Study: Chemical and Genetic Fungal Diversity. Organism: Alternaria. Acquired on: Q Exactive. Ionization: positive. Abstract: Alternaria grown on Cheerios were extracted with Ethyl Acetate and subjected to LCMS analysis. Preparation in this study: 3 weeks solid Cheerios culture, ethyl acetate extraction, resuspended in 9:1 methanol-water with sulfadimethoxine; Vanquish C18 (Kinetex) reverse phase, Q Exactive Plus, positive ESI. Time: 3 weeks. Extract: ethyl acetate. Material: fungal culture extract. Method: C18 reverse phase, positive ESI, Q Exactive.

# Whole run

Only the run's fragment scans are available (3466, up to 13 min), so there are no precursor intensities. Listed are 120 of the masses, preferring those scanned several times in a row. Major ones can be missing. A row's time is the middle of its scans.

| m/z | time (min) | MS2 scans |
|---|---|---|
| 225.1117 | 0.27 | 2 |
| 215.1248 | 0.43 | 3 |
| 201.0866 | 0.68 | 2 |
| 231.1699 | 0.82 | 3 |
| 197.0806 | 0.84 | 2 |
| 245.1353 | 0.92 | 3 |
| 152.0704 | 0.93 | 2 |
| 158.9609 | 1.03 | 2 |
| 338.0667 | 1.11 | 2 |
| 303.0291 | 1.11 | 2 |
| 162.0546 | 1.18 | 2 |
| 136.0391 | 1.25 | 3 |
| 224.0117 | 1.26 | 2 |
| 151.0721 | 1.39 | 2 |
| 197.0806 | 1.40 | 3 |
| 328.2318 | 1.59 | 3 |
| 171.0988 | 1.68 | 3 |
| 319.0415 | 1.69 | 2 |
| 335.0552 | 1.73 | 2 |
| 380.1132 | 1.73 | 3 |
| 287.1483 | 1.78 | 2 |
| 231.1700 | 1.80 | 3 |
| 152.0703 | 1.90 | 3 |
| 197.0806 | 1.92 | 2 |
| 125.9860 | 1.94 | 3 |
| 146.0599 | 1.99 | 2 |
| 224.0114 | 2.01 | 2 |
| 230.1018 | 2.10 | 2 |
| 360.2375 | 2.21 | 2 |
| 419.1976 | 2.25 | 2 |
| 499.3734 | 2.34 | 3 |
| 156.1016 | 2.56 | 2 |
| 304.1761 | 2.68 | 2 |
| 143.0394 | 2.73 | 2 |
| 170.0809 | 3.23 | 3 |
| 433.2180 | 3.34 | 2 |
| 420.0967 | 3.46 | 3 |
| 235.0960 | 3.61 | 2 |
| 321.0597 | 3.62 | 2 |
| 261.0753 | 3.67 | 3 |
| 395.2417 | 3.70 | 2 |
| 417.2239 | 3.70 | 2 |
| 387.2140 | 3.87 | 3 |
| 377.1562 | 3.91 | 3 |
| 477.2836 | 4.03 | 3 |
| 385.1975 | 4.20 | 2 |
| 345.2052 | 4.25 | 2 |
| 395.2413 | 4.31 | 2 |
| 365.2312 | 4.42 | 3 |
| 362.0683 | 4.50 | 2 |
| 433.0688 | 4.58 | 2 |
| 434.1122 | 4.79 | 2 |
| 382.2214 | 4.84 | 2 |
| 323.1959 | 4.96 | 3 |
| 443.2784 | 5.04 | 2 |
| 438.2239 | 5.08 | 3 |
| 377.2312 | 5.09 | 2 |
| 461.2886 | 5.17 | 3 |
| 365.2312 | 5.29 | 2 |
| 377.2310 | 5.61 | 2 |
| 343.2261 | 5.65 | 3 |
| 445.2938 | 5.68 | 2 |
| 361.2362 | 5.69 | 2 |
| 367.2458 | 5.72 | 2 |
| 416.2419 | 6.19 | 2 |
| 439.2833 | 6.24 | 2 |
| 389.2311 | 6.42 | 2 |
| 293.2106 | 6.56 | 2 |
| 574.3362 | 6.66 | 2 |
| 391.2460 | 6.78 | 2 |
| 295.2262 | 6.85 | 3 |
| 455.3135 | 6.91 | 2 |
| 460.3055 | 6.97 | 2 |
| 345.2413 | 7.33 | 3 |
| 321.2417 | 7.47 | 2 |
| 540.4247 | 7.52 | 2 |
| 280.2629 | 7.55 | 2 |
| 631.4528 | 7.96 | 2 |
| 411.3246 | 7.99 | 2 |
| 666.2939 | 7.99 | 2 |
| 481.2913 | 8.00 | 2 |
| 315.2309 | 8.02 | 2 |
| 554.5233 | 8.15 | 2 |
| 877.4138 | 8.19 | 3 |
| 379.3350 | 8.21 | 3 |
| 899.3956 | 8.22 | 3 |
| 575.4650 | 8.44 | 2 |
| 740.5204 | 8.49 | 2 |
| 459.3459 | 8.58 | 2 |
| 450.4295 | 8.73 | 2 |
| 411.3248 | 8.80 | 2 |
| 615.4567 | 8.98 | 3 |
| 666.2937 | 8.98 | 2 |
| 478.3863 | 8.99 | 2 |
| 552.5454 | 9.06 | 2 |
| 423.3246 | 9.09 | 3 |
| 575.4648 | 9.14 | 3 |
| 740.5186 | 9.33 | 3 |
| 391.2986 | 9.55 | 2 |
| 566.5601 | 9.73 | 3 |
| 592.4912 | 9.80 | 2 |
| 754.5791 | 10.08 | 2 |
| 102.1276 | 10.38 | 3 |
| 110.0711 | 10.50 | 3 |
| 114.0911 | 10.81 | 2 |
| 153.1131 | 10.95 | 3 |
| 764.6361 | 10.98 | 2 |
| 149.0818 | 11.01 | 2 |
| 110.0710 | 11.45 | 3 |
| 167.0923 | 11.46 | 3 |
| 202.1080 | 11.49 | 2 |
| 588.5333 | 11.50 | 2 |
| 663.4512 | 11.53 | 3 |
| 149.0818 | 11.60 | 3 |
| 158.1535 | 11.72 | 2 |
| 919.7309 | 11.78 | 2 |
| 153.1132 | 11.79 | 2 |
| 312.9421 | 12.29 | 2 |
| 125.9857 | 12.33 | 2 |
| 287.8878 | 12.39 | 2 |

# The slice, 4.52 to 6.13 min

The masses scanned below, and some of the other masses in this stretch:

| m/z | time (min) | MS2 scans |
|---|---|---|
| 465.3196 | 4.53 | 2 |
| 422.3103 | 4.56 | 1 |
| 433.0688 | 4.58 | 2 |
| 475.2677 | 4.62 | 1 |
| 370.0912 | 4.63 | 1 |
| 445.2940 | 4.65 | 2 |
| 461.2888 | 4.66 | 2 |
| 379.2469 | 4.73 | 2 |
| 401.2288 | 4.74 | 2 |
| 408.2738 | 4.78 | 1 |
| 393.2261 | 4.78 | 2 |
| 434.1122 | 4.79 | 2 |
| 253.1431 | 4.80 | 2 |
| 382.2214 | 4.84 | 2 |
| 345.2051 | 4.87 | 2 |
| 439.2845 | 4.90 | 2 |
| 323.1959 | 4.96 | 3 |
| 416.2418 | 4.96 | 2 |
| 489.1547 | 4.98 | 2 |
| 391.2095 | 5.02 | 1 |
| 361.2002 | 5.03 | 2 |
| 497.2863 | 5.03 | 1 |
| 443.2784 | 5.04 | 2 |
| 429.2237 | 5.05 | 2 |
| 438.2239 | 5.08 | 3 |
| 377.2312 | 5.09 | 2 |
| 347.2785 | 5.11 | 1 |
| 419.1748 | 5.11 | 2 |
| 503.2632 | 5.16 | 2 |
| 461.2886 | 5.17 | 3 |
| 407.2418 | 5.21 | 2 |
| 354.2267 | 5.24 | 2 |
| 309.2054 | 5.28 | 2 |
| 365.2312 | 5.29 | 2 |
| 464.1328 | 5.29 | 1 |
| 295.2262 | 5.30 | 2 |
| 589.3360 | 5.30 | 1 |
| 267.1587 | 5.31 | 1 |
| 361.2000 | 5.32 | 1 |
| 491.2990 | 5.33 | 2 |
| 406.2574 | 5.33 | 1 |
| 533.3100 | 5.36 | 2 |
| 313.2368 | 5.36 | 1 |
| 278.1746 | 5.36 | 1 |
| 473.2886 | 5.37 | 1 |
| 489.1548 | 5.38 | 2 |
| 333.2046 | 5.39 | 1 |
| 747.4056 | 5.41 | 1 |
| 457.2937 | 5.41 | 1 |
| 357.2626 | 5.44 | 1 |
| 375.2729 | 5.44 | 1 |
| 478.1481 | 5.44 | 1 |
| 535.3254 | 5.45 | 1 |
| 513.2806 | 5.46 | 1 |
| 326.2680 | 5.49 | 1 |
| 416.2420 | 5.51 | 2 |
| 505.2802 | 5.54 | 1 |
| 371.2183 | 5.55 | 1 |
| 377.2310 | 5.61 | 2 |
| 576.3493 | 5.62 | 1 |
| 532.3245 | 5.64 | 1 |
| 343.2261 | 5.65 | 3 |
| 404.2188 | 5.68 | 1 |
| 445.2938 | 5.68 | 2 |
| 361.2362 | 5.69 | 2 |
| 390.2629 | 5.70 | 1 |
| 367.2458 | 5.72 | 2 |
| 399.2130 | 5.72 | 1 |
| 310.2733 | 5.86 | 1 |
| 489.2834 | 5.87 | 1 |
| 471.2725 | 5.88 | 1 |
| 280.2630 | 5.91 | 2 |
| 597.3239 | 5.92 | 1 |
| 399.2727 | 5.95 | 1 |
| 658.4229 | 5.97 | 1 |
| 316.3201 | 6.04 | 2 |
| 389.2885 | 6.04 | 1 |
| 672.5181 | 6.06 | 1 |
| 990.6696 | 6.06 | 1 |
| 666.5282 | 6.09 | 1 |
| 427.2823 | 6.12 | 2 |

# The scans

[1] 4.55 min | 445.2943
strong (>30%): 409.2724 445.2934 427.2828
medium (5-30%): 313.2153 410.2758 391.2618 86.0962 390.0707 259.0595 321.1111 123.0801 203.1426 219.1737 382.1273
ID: Precursor ion composition C27H41O5+; no structure assigned.
Fragment ions: 123.0801 C8H11O+; 203.1426 C14H19O+; 219.1737 C15H23O+; 313.2153 C21H29O2+; 391.2618 C27H35O2+; 409.2724 C27H37O3+; 427.2828 C27H39O4+; 445.2934 precursor

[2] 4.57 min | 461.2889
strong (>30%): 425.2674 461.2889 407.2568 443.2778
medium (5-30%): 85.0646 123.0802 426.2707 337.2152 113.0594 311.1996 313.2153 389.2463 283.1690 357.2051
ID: Composition C27H41O6+; not identified further.
Fragment ions: 85.0646 C5H9O+; 113.0594 C6H9O2+; 123.0802 C8H11O+; 283.1690 C19H23O2+; 311.1996 C21H27O2+; 313.2153 C21H29O2+; 357.2051 C22H29O4+; 389.2463 C27H33O2+; 407.2568 C27H35O3+; 425.2674 C27H37O4+; 443.2778 C27H39O5+; 461.2889 precursor

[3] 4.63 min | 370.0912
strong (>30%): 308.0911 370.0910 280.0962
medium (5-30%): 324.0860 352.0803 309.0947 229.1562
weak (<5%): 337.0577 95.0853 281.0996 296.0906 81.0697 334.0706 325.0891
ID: C19H16NO7+; most likely C19H15NO7 as [M+H]+. No structure assigned.
Fragment ions: 280.0962 C17H14NO3+; 308.0911 C18H14NO4+; 324.0860 C18H14NO5+; 352.0803 C19H14NO6+; 370.0910 precursor

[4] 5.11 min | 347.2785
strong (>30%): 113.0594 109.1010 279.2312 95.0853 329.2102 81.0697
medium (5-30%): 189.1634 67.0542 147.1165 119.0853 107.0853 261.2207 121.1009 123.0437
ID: C19H39O5+; most likely C19H38O5 as [M+H]+. No structure assigned. Class: Fatty Acyls.
Fragment ions: 67.0542 C5H7+; 81.0697 C6H9+; 95.0853 C7H11+; 107.0853 C8H11+; 109.1010 C8H13+; 113.0594 C6H9O2+; 119.0853 C9H11+; 123.0437 C7H7O2+; 147.1165 C11H15+; 189.1634 C14H21+; 261.2207 C18H29O+; 279.2312 C18H31O2+

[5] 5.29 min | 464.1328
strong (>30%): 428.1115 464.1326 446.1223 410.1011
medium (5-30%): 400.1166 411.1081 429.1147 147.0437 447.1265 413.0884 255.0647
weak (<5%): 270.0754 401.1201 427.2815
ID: Composition C25H22NO8+; not identified further.
Fragment ions: 147.0437 C9H7O2+; 255.0647 C15H11O4+; 270.0754 C15H12NO4+; 400.1166 C24H18NO5+; 410.1011 C25H16NO5+; 411.1081 C25H17NO5+•; 428.1115 C25H18NO6+; 446.1223 C25H20NO7+; 464.1326 precursor

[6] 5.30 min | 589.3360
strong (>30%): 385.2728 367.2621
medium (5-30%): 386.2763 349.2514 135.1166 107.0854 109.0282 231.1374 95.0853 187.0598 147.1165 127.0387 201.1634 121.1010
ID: C33H49O9+; most likely C33H48O9 as [M+H]+. No structure assigned.
Fragment ions: 95.0853 C7H11+; 107.0854 C8H11+; 109.0282 C6H5O2+; 127.0387 C6H7O3+; 135.1166 C10H15+; 147.1165 C11H15+; 187.0598 C8H11O5+; 201.1634 C15H21+; 231.1374 C15H19O2+; 349.2514 C25H33O+; 367.2621 C25H35O2+; 385.2728 C25H37O3+

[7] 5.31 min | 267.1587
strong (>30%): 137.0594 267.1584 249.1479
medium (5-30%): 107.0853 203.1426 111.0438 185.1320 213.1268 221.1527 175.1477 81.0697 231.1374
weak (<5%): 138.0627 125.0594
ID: Composition C15H23O4+; not identified further.
Fragment ions: 81.0697 C6H9+; 107.0853 C8H11+; 111.0438 C6H7O2+; 125.0594 C7H9O2+; 137.0594 C8H9O2+; 175.1477 C13H19+; 185.1320 C14H17+; 203.1426 C14H19O+; 213.1268 C15H17O+; 221.1527 C14H21O2+; 231.1374 C15H19O2+; 249.1479 C15H21O3+; 267.1584 precursor

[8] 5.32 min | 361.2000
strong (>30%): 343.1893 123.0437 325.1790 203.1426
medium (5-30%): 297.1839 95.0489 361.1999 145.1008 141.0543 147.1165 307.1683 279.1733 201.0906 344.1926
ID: Composition C21H29O5+; not identified further.
Fragment ions: 95.0489 C6H7O+; 123.0437 C7H7O2+; 141.0543 C7H9O3+; 145.1008 C11H13+; 147.1165 C11H15+; 201.0906 C13H13O2+; 203.1426 C14H19O+; 279.1733 C20H23O+; 297.1839 C20H25O2+; 307.1683 C21H23O2+; 325.1790 C21H25O3+; 343.1893 C21H27O4+; 361.1999 precursor

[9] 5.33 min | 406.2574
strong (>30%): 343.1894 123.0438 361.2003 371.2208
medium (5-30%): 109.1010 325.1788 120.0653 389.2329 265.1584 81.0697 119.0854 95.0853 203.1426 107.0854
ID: Composition C23H36NO5+; not identified further. Class: Prenol lipids.
Fragment ions: 81.0697 C6H9+; 95.0853 C7H11+; 107.0854 C8H11+; 109.1010 C8H13+; 119.0854 C9H11+; 123.0438 C7H7O2+; 203.1426 C14H19O+; 325.1788 C21H25O3+; 343.1894 C21H27O4+; 361.2003 C21H29O5+; 371.2208 C23H31O4+

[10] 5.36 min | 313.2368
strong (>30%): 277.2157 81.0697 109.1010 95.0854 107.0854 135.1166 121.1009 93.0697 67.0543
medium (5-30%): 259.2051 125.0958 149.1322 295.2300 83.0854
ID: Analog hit: FA 18:2;O3 | [M+H-H2O]+ | delta +2.0157 | +H2. Ion formula C18H33O4+. Reads as two more hydrogens (a reduced form). The formula is firmer than the structure.
Fragment ions: 67.0543 C5H7+; 81.0697 C6H9+; 83.0854 C6H11+; 93.0697 C7H9+; 95.0854 C7H11+; 107.0854 C8H11+; 109.1010 C8H13+; 125.0958 C8H13O+; 135.1166 C10H15+; 149.1322 C11H17+; 259.2051 C18H27O+; 277.2157 C18H29O2+

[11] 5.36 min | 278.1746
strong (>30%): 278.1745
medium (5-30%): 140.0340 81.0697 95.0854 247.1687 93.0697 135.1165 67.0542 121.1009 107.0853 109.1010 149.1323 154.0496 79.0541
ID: C16H24NO3+; most likely C16H23NO3 as [M+H]+. No structure assigned.
Structure candidates for C16H23NO3 [M+H]+, most likely first: Cordypyridone B, C=CC1(C)CC(C)CC(C)C1c1c(O)ccn(O)c1=O 17%; CC1CC(C)C2c3c(ccn(O)c3=O)OC(C)C2(C)C1 8%; Asperpyridone A, COn1ccc2c(c1=O)C1C(C)CC(C)CC1C(C)O2 4%; Hypocrellutin A, CC1CC(C)C2c3c(ccn(O)c3=O)OC(C)(C1)C2C 4%; Methyl pyridoxatin, C=CC1CC(C)CC(C)C1c1c(O)ccn(OC)c1=O 3%; other 64%
Fragment ions: 67.0542 C5H7+; 79.0541 C6H7+; 81.0697 C6H9+; 93.0697 C7H9+; 95.0854 C7H11+; 107.0853 C8H11+; 109.1010 C8H13+; 135.1165 C10H15+; 140.0340 C6H6NO3+; 149.1323 C11H17+; 154.0496 C7H8NO3+; 278.1745 precursor

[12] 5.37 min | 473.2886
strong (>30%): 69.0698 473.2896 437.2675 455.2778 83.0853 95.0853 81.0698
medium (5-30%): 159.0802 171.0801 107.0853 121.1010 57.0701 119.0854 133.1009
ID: Composition C28H41O6+; not identified further.
Fragment ions: 57.0701 C4H9+; 69.0698 C5H9+; 81.0698 C6H9+; 83.0853 C6H11+; 95.0853 C7H11+; 107.0853 C8H11+; 119.0854 C9H11+; 133.1009 C10H13+; 159.0802 C11H11O+; 171.0801 C12H11O+; 437.2675 C28H37O4+; 455.2778 C28H39O5+; 473.2896 precursor

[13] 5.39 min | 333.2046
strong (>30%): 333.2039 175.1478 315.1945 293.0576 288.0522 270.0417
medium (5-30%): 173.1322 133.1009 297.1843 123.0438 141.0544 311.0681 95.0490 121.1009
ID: C20H29O4+; most likely C20H28O4 as [M+H]+. No structure assigned.
Structure candidates for C20H28O4 [M+H]+, most likely first: Marrubiin, CC1CC2OC(=O)C3(C)CCCC(C)(C23)C1(O)CCc1ccoc1 22%; CC1=CCCC2C1(C)C(O)CC(C)C21CC(c2ccoc2)OC1O 3%; other 75%
Fragment ions: 95.0490 C6H7O+; 123.0438 C7H7O2+; 133.1009 C10H13+; 141.0544 C7H9O3+; 173.1322 C13H17+; 175.1478 C13H19+; 297.1843 C20H25O2+; 315.1945 C20H27O3+; 333.2039 precursor

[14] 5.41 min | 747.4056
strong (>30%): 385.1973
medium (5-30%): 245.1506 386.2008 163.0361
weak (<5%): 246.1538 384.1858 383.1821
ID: Composition C42H60NaO10+; not identified further.
Fragment ions: 163.0361 C7H8NaO3+; 245.1506 C14H22NaO2+; 385.1973 C21H30NaO5+

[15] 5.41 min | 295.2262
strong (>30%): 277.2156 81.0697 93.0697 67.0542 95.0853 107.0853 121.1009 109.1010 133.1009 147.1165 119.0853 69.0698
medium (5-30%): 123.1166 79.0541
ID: Composition C18H31O3+; not identified further.
Fragment ions: 67.0542 C5H7+; 69.0698 C5H9+; 79.0541 C6H7+; 81.0697 C6H9+; 93.0697 C7H9+; 95.0853 C7H11+; 107.0853 C8H11+; 109.1010 C8H13+; 119.0853 C9H11+; 123.1166 C9H15+; 133.1009 C10H13+; 147.1165 C11H15+; 277.2156 C18H29O2+

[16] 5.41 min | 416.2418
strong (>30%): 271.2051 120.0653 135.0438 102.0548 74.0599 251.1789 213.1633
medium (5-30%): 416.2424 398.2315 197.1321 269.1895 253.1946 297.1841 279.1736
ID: Composition C24H34NO5+; not identified further.
Fragment ions: 74.0599 C3H8NO+; 102.0548 C4H8NO2+; 120.0653 C4H10NO3+; 135.0438 C8H7O2+; 197.1321 C15H17+; 213.1633 C16H21+; 251.1789 C19H23+; 253.1946 C19H25+; 269.1895 C19H25O+; 271.2051 C19H27O+; 279.1736 C20H23O+; 297.1841 C20H25O2+; 398.2315 C24H32NO4+; 416.2424 precursor

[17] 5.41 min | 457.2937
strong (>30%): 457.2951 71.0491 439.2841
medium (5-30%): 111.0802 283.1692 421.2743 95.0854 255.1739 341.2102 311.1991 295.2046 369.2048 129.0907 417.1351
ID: Tentative composition C28H41O5+.
Fragment ions: 71.0491 C4H7O+; 95.0854 C7H11+; 111.0802 C7H11O+; 129.0907 C7H13O2+; 255.1739 C18H23O+; 283.1692 C19H23O2+; 295.2046 C21H27O+; 311.1991 C21H27O2+; 341.2102 C22H29O3+; 369.2048 C23H29O4+; 439.2841 C28H39O4+; 457.2951 precursor

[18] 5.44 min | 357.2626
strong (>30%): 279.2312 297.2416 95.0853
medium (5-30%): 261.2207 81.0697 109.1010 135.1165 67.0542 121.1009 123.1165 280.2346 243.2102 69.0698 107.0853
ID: Composition C20H37O5+; not identified further.
Fragment ions: 67.0542 C5H7+; 69.0698 C5H9+; 81.0697 C6H9+; 95.0853 C7H11+; 107.0853 C8H11+; 109.1010 C8H13+; 123.1165 C9H15+; 135.1165 C10H15+; 243.2102 C18H27+; 261.2207 C18H29O+; 279.2312 C18H31O2+; 297.2416 C18H33O3+

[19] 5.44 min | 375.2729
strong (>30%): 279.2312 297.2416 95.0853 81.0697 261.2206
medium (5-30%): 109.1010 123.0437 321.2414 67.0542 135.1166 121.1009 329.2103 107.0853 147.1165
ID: C20H39O6+; most likely C20H38O6 as [M+H]+. No structure assigned. Class: Fatty Acyls.
Fragment ions: 67.0542 C5H7+; 81.0697 C6H9+; 95.0853 C7H11+; 107.0853 C8H11+; 109.1010 C8H13+; 123.0437 C7H7O2+; 135.1166 C10H15+; 147.1165 C11H15+; 261.2206 C18H29O+; 279.2312 C18H31O2+; 297.2416 C18H33O3+; 321.2414 C20H33O3+

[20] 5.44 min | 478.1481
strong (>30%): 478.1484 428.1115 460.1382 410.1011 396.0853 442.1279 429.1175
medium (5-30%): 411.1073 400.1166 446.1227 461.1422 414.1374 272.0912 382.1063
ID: C26H24NO8+; most likely C26H23NO8 as [M+H]+. No structure assigned.
Fragment ions: 272.0912 C15H14NO4+; 382.1063 C24H16NO4+; 396.0853 C24H14NO5+; 400.1166 C24H18NO5+; 410.1011 C25H16NO5+; 428.1115 C25H18NO6+; 442.1279 C26H20NO6+; 446.1227 C25H20NO7+; 460.1382 C26H22NO7+; 478.1484 precursor

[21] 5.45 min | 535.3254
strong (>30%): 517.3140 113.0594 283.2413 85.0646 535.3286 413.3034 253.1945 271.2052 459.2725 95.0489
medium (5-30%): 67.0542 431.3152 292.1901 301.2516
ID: Composition C30H47O8+; not identified further.
Fragment ions: 67.0542 C5H7+; 85.0646 C5H9O+; 95.0489 C6H7O+; 113.0594 C6H9O2+; 253.1945 C19H25+; 271.2052 C19H27O+; 283.2413 C21H31+; 301.2516 C21H33O+; 413.3034 C27H41O3+; 431.3152 C27H43O4+; 459.2725 C27H39O6+; 517.3140 C30H45O7+; 535.3286 precursor

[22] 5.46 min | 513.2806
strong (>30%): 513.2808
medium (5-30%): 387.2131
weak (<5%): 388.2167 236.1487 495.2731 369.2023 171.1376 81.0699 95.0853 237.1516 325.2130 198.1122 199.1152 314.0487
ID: C28H42NaO7+; most likely C28H42O7 as [M+Na]+. No structure assigned.
Fragment ions: 369.2023 C21H30NaO4+; 387.2131 C21H32NaO5+; 513.2808 precursor

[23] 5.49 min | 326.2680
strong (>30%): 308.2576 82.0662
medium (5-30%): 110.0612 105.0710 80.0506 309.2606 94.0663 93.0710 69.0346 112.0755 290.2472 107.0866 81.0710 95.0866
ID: Tentative composition C19H36NO3+. Another ion of the same compound would help confirm this.

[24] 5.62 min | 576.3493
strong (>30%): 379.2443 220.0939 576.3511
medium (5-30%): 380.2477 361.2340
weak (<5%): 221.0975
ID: Tentative composition C30H51NNaO8+.
Structure candidates for C30H51NO8 [M+Na]+, most likely first: CCC1OC(=O)CC(O)C(C)C(OC2OC(C)CC(N(C)C)C2O)C(C)CC(C)C(=O)C=CC2(C)OC2C1C 26%; other 74%
Fragment ions: 220.0939 C10H15NNaO3+; 361.2340 C20H34NaO4+; 379.2443 C20H36NaO5+; 576.3511 precursor

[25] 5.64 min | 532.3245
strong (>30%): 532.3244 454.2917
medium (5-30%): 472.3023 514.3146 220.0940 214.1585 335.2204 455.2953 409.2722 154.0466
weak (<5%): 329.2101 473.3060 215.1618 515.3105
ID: C28H47NNaO7+; most likely C28H47NO7 as [M+Na]+. No structure assigned.
Fragment ions: 154.0466 C5H9NNaO3+; 214.1585 C15H20N+; 220.0940 C10H15NNaO3+; 329.2101 C21H29O3+; 335.2204 C20H31O4+; 409.2722 C27H37O3+; 454.2917 C26H41NNaO4+; 472.3023 C26H43NNaO5+; 532.3244 precursor

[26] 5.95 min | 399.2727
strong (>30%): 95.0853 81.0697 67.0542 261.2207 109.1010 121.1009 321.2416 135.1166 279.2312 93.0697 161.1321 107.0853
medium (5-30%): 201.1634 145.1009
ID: C22H39O6+; most likely C22H38O6 as [M+H]+. No structure assigned.
Fragment ions: 67.0542 C5H7+; 81.0697 C6H9+; 93.0697 C7H9+; 95.0853 C7H11+; 107.0853 C8H11+; 109.1010 C8H13+; 135.1166 C10H15+; 145.1009 C11H13+; 161.1321 C12H17+; 201.1634 C15H21+; 261.2207 C18H29O+; 279.2312 C18H31O2+; 321.2416 C20H33O3+

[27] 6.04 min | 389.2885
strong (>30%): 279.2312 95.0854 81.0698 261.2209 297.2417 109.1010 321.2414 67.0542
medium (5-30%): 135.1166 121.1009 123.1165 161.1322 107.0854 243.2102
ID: C21H41O6+; most likely C21H40O6 as [M+H]+. No structure assigned.
Fragment ions: 67.0542 C5H7+; 81.0698 C6H9+; 95.0854 C7H11+; 107.0854 C8H11+; 109.1010 C8H13+; 123.1165 C9H15+; 135.1166 C10H15+; 161.1322 C12H17+; 243.2102 C18H27+; 261.2209 C18H29O+; 279.2312 C18H31O2+; 297.2417 C18H33O3+; 321.2414 C20H33O3+

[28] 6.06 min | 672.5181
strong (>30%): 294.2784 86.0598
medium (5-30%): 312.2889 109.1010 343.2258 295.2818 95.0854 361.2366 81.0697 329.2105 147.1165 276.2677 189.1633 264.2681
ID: Formula only (level 4): ion C41H70NO6+; adduct uncertain.
Fragment ions: 81.0697 C6H9+; 95.0854 C7H11+; 109.1010 C8H13+; 147.1165 C11H15+; 189.1633 C14H21+; 264.2681 C18H34N+; 276.2677 C19H34N+; 294.2784 C19H36NO+; 312.2889 C19H38NO2+; 329.2105 C21H29O3+; 343.2258 C22H31O3+; 361.2366 C22H33O4+

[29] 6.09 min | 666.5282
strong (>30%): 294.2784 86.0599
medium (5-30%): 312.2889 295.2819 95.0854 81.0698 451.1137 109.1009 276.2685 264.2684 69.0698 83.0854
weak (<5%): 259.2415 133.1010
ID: Tentative composition C39H72NO7+.
Fragment ions: 69.0698 C5H9+; 81.0698 C6H9+; 83.0854 C6H11+; 95.0854 C7H11+; 109.1009 C8H13+; 133.1010 C10H13+; 259.2415 C19H31+; 264.2684 C18H34N+; 276.2685 C19H34N+; 294.2784 C19H36NO+; 312.2889 C19H38NO2+

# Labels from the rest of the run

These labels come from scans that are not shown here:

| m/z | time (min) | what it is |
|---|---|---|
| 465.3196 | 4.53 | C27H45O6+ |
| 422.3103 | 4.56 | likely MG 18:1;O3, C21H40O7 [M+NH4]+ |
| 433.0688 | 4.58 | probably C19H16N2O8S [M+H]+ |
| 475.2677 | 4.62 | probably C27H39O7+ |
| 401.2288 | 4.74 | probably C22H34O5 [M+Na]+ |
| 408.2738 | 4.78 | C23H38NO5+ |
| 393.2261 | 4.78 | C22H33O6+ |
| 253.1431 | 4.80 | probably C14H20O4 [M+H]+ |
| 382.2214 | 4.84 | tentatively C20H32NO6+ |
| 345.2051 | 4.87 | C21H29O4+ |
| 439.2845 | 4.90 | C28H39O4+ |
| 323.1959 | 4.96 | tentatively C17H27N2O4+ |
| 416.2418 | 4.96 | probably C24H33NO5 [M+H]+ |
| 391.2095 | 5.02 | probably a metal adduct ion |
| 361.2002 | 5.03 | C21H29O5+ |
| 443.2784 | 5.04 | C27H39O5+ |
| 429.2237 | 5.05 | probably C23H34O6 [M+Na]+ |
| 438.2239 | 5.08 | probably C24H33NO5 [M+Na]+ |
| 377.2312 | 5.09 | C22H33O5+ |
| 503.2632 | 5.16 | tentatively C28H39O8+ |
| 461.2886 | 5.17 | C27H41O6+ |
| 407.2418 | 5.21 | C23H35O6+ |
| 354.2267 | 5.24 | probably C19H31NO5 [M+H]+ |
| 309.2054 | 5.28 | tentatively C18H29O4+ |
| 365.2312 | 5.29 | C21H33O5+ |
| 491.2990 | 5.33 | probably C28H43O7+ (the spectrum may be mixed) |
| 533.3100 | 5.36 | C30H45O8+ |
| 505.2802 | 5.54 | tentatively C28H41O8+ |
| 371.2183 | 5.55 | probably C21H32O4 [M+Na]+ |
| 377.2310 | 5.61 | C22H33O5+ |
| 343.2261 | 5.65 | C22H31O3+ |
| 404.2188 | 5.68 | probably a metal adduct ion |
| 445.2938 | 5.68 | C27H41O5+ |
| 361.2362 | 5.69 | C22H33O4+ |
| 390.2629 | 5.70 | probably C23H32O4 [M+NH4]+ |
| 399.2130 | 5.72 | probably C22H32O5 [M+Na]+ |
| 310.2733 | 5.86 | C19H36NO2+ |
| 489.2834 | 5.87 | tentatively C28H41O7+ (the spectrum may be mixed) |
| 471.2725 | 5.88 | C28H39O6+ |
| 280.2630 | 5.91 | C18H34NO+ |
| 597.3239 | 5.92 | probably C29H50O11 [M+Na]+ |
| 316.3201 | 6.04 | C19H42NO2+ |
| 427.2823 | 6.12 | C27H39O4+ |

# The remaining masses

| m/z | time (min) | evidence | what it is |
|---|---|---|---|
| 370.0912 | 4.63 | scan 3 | probably C19H15NO7 [M+H]+ |
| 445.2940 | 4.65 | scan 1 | C27H41O5+ |
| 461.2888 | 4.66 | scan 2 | C27H41O6+ |
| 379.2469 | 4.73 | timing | probably [M+H]+ of the molecule that gives 401.2288 (C22H34O5) |
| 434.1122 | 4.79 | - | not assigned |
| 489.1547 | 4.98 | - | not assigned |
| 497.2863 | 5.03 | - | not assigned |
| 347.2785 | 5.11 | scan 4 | probably C19H38O5 [M+H]+ |
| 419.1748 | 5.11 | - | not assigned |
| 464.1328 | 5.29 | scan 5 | C25H22NO8+ |
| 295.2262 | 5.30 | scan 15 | C18H31O3+ |
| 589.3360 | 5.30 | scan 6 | probably C33H48O9 [M+H]+ |
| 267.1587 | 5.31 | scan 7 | C15H23O4+ |
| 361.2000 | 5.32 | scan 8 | C21H29O5+ |
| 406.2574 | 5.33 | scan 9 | C23H36NO5+ |
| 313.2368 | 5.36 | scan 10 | C18H33O4+ |
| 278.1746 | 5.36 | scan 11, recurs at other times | probably C16H23NO3 [M+H]+ (perhaps background, or a peak's tail) |
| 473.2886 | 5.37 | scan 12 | C28H41O6+ |
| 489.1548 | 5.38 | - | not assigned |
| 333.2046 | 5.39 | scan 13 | probably C20H28O4 [M+H]+ |
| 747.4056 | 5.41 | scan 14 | C42H60NaO10+ |
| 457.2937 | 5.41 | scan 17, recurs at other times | tentatively C28H41O5+ (perhaps background, or a peak's tail) |
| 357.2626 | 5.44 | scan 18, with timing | probably [M+H-H2O]+ of the molecule that gives 375.2729 (C20H38O6) |
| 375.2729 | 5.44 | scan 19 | probably C20H38O6 [M+H]+ |
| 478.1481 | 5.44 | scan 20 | probably C26H23NO8 [M+H]+ |
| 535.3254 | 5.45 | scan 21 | C30H47O8+ |
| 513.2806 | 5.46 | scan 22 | probably C28H42O7 [M+Na]+ |
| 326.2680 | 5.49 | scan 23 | tentatively C19H36NO3+ |
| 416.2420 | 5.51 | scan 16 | C24H34NO5+ |
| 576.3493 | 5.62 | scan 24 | tentatively C30H51NNaO8+ |
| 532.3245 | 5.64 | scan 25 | probably C28H47NO7 [M+Na]+ |
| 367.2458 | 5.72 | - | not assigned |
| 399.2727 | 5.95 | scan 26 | probably C22H38O6 [M+H]+ |
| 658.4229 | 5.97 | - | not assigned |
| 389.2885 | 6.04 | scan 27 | probably C21H40O6 [M+H]+ |
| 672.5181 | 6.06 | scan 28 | C41H70NO6+ |
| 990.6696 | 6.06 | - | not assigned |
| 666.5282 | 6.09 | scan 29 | tentatively C39H72NO7+ |

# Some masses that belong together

- At 4.74 min, 2 masses probably come from one molecule, C22H34O5: 401.2288 [M+Na]+ and 379.2469 [M+H]+.
- At 5.44 min, 2 masses probably come from one molecule, C20H38O6: 375.2729 [M+H]+ and 357.2626 [M+H-H2O]+.